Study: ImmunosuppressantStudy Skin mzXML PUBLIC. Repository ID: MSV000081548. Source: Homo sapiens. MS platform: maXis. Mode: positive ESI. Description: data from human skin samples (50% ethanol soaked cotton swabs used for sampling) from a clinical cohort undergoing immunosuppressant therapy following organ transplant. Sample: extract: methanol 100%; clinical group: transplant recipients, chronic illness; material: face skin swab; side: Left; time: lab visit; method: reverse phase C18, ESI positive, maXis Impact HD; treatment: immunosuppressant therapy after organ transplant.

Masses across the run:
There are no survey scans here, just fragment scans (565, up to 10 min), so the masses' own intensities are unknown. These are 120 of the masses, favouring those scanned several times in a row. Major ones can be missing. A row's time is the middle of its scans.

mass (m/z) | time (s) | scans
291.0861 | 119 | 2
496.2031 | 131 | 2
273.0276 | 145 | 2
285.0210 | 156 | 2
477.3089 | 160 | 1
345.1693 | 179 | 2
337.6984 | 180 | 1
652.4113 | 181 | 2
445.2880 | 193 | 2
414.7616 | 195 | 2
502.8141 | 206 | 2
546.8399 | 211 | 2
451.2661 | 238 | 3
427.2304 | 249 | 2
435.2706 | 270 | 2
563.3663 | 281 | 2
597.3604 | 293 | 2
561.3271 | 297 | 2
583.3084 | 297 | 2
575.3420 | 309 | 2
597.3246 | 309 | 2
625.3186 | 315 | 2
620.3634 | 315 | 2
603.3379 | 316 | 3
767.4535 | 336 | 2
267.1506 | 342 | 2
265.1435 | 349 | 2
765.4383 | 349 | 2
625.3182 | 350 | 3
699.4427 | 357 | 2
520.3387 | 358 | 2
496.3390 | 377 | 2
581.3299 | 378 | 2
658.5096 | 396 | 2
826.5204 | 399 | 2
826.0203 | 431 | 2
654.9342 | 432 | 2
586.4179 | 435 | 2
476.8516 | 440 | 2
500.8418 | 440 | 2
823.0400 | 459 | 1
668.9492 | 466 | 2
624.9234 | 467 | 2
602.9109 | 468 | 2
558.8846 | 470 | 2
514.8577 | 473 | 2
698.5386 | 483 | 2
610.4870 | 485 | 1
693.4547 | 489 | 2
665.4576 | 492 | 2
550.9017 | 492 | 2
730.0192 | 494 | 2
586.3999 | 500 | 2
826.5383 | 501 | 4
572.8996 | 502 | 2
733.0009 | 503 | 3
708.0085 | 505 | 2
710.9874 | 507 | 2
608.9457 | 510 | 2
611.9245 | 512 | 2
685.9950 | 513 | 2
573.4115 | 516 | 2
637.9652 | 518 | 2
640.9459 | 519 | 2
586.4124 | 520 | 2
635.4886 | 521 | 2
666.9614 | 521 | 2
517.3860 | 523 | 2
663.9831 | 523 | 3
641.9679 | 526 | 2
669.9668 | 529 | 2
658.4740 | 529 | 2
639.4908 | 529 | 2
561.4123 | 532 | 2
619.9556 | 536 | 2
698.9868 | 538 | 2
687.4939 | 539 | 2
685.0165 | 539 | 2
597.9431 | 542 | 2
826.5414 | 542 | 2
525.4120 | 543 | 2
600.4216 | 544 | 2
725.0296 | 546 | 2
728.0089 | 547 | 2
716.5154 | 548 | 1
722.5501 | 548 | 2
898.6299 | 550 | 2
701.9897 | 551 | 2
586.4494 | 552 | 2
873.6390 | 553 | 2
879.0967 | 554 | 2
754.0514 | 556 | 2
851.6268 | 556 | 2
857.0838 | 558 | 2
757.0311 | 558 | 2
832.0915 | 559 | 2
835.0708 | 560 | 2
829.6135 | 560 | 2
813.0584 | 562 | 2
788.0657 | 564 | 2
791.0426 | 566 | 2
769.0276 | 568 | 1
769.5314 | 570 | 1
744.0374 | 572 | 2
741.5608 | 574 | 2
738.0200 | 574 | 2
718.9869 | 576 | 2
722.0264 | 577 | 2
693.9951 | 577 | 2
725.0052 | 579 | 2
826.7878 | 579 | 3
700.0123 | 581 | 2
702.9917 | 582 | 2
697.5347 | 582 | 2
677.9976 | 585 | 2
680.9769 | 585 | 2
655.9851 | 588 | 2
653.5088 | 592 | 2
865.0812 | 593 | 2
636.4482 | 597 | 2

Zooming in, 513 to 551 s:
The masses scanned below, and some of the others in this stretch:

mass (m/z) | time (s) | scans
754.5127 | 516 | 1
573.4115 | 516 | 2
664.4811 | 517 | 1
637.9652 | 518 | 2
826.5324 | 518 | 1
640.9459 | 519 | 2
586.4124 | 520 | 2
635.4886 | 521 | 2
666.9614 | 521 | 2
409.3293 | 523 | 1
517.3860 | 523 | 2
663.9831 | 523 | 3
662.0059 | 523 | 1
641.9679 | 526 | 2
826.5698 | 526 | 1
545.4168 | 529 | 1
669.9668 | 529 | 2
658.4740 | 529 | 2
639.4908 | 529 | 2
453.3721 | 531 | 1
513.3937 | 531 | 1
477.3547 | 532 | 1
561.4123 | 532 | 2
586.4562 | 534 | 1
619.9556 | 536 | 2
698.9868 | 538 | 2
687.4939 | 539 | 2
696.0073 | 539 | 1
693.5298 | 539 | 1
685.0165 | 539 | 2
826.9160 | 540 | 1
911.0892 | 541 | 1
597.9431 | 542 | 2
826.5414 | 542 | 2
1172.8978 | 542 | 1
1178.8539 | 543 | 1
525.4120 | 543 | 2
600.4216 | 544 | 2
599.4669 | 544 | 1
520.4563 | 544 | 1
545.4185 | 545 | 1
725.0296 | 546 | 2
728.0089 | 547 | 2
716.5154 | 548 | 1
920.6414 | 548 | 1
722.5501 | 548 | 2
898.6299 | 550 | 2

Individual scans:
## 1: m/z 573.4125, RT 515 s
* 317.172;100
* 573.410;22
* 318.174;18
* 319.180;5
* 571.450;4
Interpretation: C33H58NaO6+; most likely C33H58O6 as [M+Na]+. No structure assigned. (p = 0.88).
Peaks:
  m/z 317.172 C17H26NaO4+
  m/z 573.410 C33H58NaO6+ (precursor)

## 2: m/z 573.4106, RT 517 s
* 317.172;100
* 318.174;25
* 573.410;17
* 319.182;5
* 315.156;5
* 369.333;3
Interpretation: C33H58NaO6+; most likely C33H58O6 as [M+Na]+. No structure assigned. (p = 0.88).
Peaks:
  m/z 315.156 C17H24NaO4+
  m/z 317.172 C17H26NaO4+
  m/z 573.410 C33H58NaO6+ (precursor)

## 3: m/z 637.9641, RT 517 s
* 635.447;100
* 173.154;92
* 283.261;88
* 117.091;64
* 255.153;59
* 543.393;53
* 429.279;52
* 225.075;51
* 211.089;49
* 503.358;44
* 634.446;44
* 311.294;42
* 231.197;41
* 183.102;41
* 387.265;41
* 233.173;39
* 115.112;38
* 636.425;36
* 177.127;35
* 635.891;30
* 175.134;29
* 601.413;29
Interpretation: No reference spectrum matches. No formula scored well. Fragments with one fitting formula: 173.154 C10H21O2+, 115.112 C7H15O+.

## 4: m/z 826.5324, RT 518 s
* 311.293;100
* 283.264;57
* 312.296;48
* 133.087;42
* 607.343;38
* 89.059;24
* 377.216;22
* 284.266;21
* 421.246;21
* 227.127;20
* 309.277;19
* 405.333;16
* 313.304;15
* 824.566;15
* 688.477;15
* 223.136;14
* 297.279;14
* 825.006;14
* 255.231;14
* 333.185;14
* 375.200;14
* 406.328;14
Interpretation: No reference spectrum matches. No formula scored well. Fragments with one fitting formula: 89.059 C4H9O2+. Possible markers: 89.059 (polyethylene glycol unit).

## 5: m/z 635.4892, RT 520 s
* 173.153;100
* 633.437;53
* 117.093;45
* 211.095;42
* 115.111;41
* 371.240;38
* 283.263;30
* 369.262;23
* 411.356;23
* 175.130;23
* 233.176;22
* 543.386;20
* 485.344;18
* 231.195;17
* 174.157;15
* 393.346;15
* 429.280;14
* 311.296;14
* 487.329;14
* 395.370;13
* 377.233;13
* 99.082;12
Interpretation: Best ion formula, uncertain: C38H67O7+. This scan alone may not settle the call.

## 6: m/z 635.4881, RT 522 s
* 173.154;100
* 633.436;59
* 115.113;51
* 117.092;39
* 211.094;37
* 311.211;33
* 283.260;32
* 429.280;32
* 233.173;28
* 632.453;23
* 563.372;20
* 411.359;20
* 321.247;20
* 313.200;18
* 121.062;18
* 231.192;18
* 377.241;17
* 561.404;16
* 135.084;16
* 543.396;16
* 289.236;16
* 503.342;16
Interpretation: Best ion formula, uncertain: C38H67O7+. This scan alone may not settle the call. Much of the strong signal is not assigned to this ion.

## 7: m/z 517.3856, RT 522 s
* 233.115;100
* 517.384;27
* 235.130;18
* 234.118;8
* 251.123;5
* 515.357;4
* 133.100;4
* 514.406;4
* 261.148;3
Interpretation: C30H54NaO5+; most likely C30H54O5 as [M+Na]+. No structure assigned. (p = 0.85).
Peaks:
  m/z 233.115 C12H18NaO3+
  m/z 235.130 C12H20NaO3+
  m/z 517.384 C30H54NaO5+ (precursor)

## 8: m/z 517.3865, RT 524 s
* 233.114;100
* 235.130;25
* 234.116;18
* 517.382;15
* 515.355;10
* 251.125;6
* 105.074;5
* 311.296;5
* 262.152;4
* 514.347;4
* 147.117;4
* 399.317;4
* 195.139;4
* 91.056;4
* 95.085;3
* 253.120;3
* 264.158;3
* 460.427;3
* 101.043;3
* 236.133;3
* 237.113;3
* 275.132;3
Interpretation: C30H54NaO5+; most likely C30H54O5 as [M+Na]+. No structure assigned. (p = 0.85).
Peaks:
  m/z 233.114 C12H18NaO3+
  m/z 235.130 C12H20NaO3+
  m/z 251.125 C12H20NaO4+
  m/z 517.382 C30H54NaO5+ (precursor)

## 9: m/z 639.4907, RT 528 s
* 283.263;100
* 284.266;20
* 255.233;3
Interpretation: [M+K]+ of C36H72O6; probably 2-[2-[2-(2-dodecoxyethoxy)ethoxy]ethoxy]ethyl hexadecanoate, CCCCCCCCCCCCCCCC(=O)OCCOCCOCCOCCOCCCCCCCCCCCC or a near isomer. (p = 0.73)

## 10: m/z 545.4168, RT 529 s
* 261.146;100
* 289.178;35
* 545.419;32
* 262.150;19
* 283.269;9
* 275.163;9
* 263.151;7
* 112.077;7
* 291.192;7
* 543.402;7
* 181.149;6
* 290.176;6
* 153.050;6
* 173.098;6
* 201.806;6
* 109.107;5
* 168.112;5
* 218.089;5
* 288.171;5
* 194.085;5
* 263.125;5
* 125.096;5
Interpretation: C32H58NaO5+; most likely C32H58O5 as [M+Na]+. No structure assigned. This scan alone may not settle the call. (p = 0.82).
Peaks:
  m/z 125.096 C8H13O+
  m/z 261.146 C14H22NaO3+
  m/z 263.125 C13H20NaO4+
  m/z 291.192 C16H28NaO3+
  m/z 545.419 C32H58NaO5+ (precursor)

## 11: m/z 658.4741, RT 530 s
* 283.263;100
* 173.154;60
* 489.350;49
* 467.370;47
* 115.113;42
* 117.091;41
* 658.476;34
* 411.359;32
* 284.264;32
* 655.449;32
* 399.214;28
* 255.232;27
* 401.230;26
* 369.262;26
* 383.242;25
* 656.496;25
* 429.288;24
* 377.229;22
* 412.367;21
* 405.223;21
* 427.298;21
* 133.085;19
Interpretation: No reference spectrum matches. No formula scored well. Fragments with one fitting formula: 117.091 C6H13O2+.

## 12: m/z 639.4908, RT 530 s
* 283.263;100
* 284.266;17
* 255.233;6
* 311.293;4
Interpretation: [M+K]+ of C36H72O6; probably 2-[2-[2-(2-dodecoxyethoxy)ethoxy]ethoxy]ethyl hexadecanoate, CCCCCCCCCCCCCCCC(=O)OCCOCCOCCOCCOCCCCCCCCCCCC or a near isomer. (p = 0.72).
Peaks:
  m/z 255.233 C16H31O2+

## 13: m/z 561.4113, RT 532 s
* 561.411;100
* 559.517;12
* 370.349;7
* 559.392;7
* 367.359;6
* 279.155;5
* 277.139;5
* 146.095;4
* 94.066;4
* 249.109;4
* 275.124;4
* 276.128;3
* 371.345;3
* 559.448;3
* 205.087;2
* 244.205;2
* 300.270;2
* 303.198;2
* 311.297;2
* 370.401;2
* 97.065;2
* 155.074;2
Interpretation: Best ion formula, uncertain: C32H58NaO6+. This ion alone may not settle the call.

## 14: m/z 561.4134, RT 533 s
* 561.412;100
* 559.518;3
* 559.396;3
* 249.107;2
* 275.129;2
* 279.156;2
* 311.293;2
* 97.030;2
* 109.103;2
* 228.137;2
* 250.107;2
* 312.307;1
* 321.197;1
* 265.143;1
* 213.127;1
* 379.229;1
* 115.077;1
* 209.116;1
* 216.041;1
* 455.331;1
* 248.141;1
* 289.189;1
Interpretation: Best ion formula, uncertain: C32H58NaO6+. This ion alone may not settle the call.

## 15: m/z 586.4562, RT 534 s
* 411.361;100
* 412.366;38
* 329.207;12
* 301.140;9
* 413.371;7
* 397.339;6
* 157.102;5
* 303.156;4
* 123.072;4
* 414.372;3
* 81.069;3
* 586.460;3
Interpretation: Best ion formula, uncertain: C37H61O5+. The selected precursor is its M+1 isotope peak. (p = 0.51)

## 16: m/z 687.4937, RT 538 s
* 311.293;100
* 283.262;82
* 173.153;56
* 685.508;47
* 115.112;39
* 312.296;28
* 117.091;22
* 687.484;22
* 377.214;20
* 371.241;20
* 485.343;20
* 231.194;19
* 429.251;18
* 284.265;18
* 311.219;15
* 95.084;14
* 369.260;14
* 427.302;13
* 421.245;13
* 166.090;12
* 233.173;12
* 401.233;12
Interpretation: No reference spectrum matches. No formula scored well. Fragments with one fitting formula: 117.091 C6H13O2+.

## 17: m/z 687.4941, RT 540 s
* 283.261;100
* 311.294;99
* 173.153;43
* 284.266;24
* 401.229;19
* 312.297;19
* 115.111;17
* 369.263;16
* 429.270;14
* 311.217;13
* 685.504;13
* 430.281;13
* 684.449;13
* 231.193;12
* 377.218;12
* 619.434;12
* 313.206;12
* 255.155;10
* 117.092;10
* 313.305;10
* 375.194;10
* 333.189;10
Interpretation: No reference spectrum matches. No formula scored well. Neutral losses: C5H8 to 619.434. Fragments with one fitting formula: 117.092 C6H13O2+.

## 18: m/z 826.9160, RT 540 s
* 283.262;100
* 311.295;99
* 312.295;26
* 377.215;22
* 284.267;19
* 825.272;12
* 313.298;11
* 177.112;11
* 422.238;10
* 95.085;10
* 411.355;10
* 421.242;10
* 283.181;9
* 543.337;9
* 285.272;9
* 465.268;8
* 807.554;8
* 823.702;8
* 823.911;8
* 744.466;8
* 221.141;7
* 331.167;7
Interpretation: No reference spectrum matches. No formula scored well. Fragments with one fitting formula: 95.085 C7H11+.

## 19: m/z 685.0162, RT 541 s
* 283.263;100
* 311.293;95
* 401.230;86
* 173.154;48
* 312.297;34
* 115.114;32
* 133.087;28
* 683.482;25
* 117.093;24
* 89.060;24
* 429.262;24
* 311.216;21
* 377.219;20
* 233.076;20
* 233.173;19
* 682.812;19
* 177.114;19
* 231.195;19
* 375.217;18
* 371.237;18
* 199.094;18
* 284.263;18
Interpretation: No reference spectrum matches. No formula scored well. Fragments with one fitting formula: 89.060 C4H9O2+. Possible markers: 89.060 (polyethylene glycol unit).

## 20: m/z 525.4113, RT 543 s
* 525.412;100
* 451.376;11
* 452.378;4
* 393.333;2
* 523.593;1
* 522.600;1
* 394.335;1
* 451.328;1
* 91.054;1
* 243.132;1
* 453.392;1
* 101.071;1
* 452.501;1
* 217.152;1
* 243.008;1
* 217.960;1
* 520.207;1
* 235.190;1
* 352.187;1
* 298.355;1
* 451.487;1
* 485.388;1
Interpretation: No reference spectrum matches. No formula scored well. Fragments with one fitting formula: 101.071 C4H9N2O+, 91.054 C7H7+.

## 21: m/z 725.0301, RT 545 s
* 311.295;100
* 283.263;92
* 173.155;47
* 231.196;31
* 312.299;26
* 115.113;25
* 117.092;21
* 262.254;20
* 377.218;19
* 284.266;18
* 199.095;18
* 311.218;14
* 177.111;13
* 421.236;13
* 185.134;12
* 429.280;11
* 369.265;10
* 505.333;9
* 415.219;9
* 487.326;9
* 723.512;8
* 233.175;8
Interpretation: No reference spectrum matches. No formula scored well. Fragments with one fitting formula: 173.155 C10H21O2+, 117.092 C6H13O2+.

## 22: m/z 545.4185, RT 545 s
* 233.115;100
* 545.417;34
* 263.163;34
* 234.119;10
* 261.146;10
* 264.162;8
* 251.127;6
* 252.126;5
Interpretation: Best ion formula, uncertain: C34H57O5+. This scan alone may not settle the call.

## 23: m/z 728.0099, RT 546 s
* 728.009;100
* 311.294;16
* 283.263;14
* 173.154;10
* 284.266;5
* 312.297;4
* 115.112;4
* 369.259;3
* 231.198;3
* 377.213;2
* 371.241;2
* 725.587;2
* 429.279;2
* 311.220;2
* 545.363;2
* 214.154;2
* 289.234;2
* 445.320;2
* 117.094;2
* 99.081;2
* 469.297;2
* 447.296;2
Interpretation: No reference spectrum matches. No formula scored well. Fragments with one fitting formula: 173.154 C10H21O2+, 115.112 C7H15O+, 99.081 C6H11O+.

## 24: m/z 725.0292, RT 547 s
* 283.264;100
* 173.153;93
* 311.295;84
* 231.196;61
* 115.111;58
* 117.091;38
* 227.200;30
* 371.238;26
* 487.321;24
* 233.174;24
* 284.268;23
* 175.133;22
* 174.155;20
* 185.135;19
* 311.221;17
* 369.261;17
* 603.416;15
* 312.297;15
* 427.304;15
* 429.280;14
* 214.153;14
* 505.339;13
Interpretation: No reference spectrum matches. No formula scored well. Fragments with one fitting formula: 117.091 C6H13O2+.

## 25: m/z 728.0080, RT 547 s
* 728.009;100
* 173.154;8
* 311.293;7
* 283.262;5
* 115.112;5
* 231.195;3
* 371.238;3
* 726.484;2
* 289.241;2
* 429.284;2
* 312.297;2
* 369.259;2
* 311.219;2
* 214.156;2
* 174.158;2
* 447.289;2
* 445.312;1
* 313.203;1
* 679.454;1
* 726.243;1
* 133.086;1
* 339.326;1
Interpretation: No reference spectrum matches. No formula scored well. Fragments with one fitting formula: 115.112 C7H15O+.

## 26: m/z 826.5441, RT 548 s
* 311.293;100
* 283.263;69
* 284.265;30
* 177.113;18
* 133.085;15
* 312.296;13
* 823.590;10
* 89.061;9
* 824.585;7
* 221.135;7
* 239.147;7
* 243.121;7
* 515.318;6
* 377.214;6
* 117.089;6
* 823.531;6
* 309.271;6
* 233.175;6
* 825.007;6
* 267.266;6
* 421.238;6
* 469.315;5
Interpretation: Best ion formula, uncertain: C41H81NO13P+. This spectrum alone may not be enough to confirm it. (p = 0.65).
Peaks:
  m/z 233.175 C12H25O4+
  m/z 243.121 C12H19O5+
  m/z 469.315 C26H45O7+

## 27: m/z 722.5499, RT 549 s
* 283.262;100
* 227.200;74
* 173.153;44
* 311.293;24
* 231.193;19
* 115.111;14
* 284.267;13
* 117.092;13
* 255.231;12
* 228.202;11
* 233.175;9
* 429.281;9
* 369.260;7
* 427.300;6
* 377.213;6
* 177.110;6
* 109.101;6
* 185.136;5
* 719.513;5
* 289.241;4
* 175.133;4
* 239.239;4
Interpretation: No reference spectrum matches. No formula scored well. Fragments with one fitting formula: 117.092 C6H13O2+, 109.101 C8H13+.

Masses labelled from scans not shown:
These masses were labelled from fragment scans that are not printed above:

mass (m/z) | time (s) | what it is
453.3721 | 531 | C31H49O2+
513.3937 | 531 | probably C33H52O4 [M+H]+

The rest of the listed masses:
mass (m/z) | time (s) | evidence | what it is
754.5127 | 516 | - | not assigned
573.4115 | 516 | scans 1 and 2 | probably C33H58O6 [M+Na]+
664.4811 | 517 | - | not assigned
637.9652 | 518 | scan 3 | not assigned
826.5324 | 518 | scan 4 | not assigned
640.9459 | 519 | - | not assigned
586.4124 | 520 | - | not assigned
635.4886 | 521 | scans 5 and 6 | tentatively C38H67O7+
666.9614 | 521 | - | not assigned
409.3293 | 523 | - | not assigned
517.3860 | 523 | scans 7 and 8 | probably C30H54O5 [M+Na]+
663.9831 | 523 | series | likely an ethoxylated polymer, in a series 44.026 Da apart in neutral mass
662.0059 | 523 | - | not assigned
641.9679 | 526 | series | likely an ethoxylated polymer, in a series 44.026 Da apart in neutral mass
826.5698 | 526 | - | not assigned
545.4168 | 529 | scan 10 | probably C32H58O5 [M+Na]+
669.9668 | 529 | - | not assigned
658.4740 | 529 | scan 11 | not assigned
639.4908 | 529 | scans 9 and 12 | likely 2-[2-[2-(2-dodecoxyethoxy)ethoxy]ethoxy]ethyl hexadecanoate or an isomer, C36H72O6 [M+K]+, usually a lab contaminant
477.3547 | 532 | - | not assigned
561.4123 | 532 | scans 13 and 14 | tentatively C32H58NaO6+
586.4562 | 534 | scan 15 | perhaps an isotope peak of C37H61O5+
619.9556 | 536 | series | likely an ethoxylated polymer, in a series 44.026 Da apart in neutral mass
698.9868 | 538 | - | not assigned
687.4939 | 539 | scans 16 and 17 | not assigned
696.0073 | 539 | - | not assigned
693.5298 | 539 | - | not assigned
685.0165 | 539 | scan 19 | not assigned
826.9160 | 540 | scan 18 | not assigned
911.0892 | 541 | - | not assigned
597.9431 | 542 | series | likely an ethoxylated polymer, in a series 44.026 Da apart in neutral mass
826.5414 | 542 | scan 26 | tentatively C41H81NO13P+
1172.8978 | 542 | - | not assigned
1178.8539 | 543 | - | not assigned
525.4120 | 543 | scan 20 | not assigned
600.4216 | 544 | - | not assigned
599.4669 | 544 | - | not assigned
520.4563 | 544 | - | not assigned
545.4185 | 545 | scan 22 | tentatively C34H57O5+
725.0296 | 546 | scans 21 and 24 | not assigned
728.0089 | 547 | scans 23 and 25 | not assigned
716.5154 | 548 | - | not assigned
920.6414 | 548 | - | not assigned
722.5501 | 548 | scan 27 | not assigned
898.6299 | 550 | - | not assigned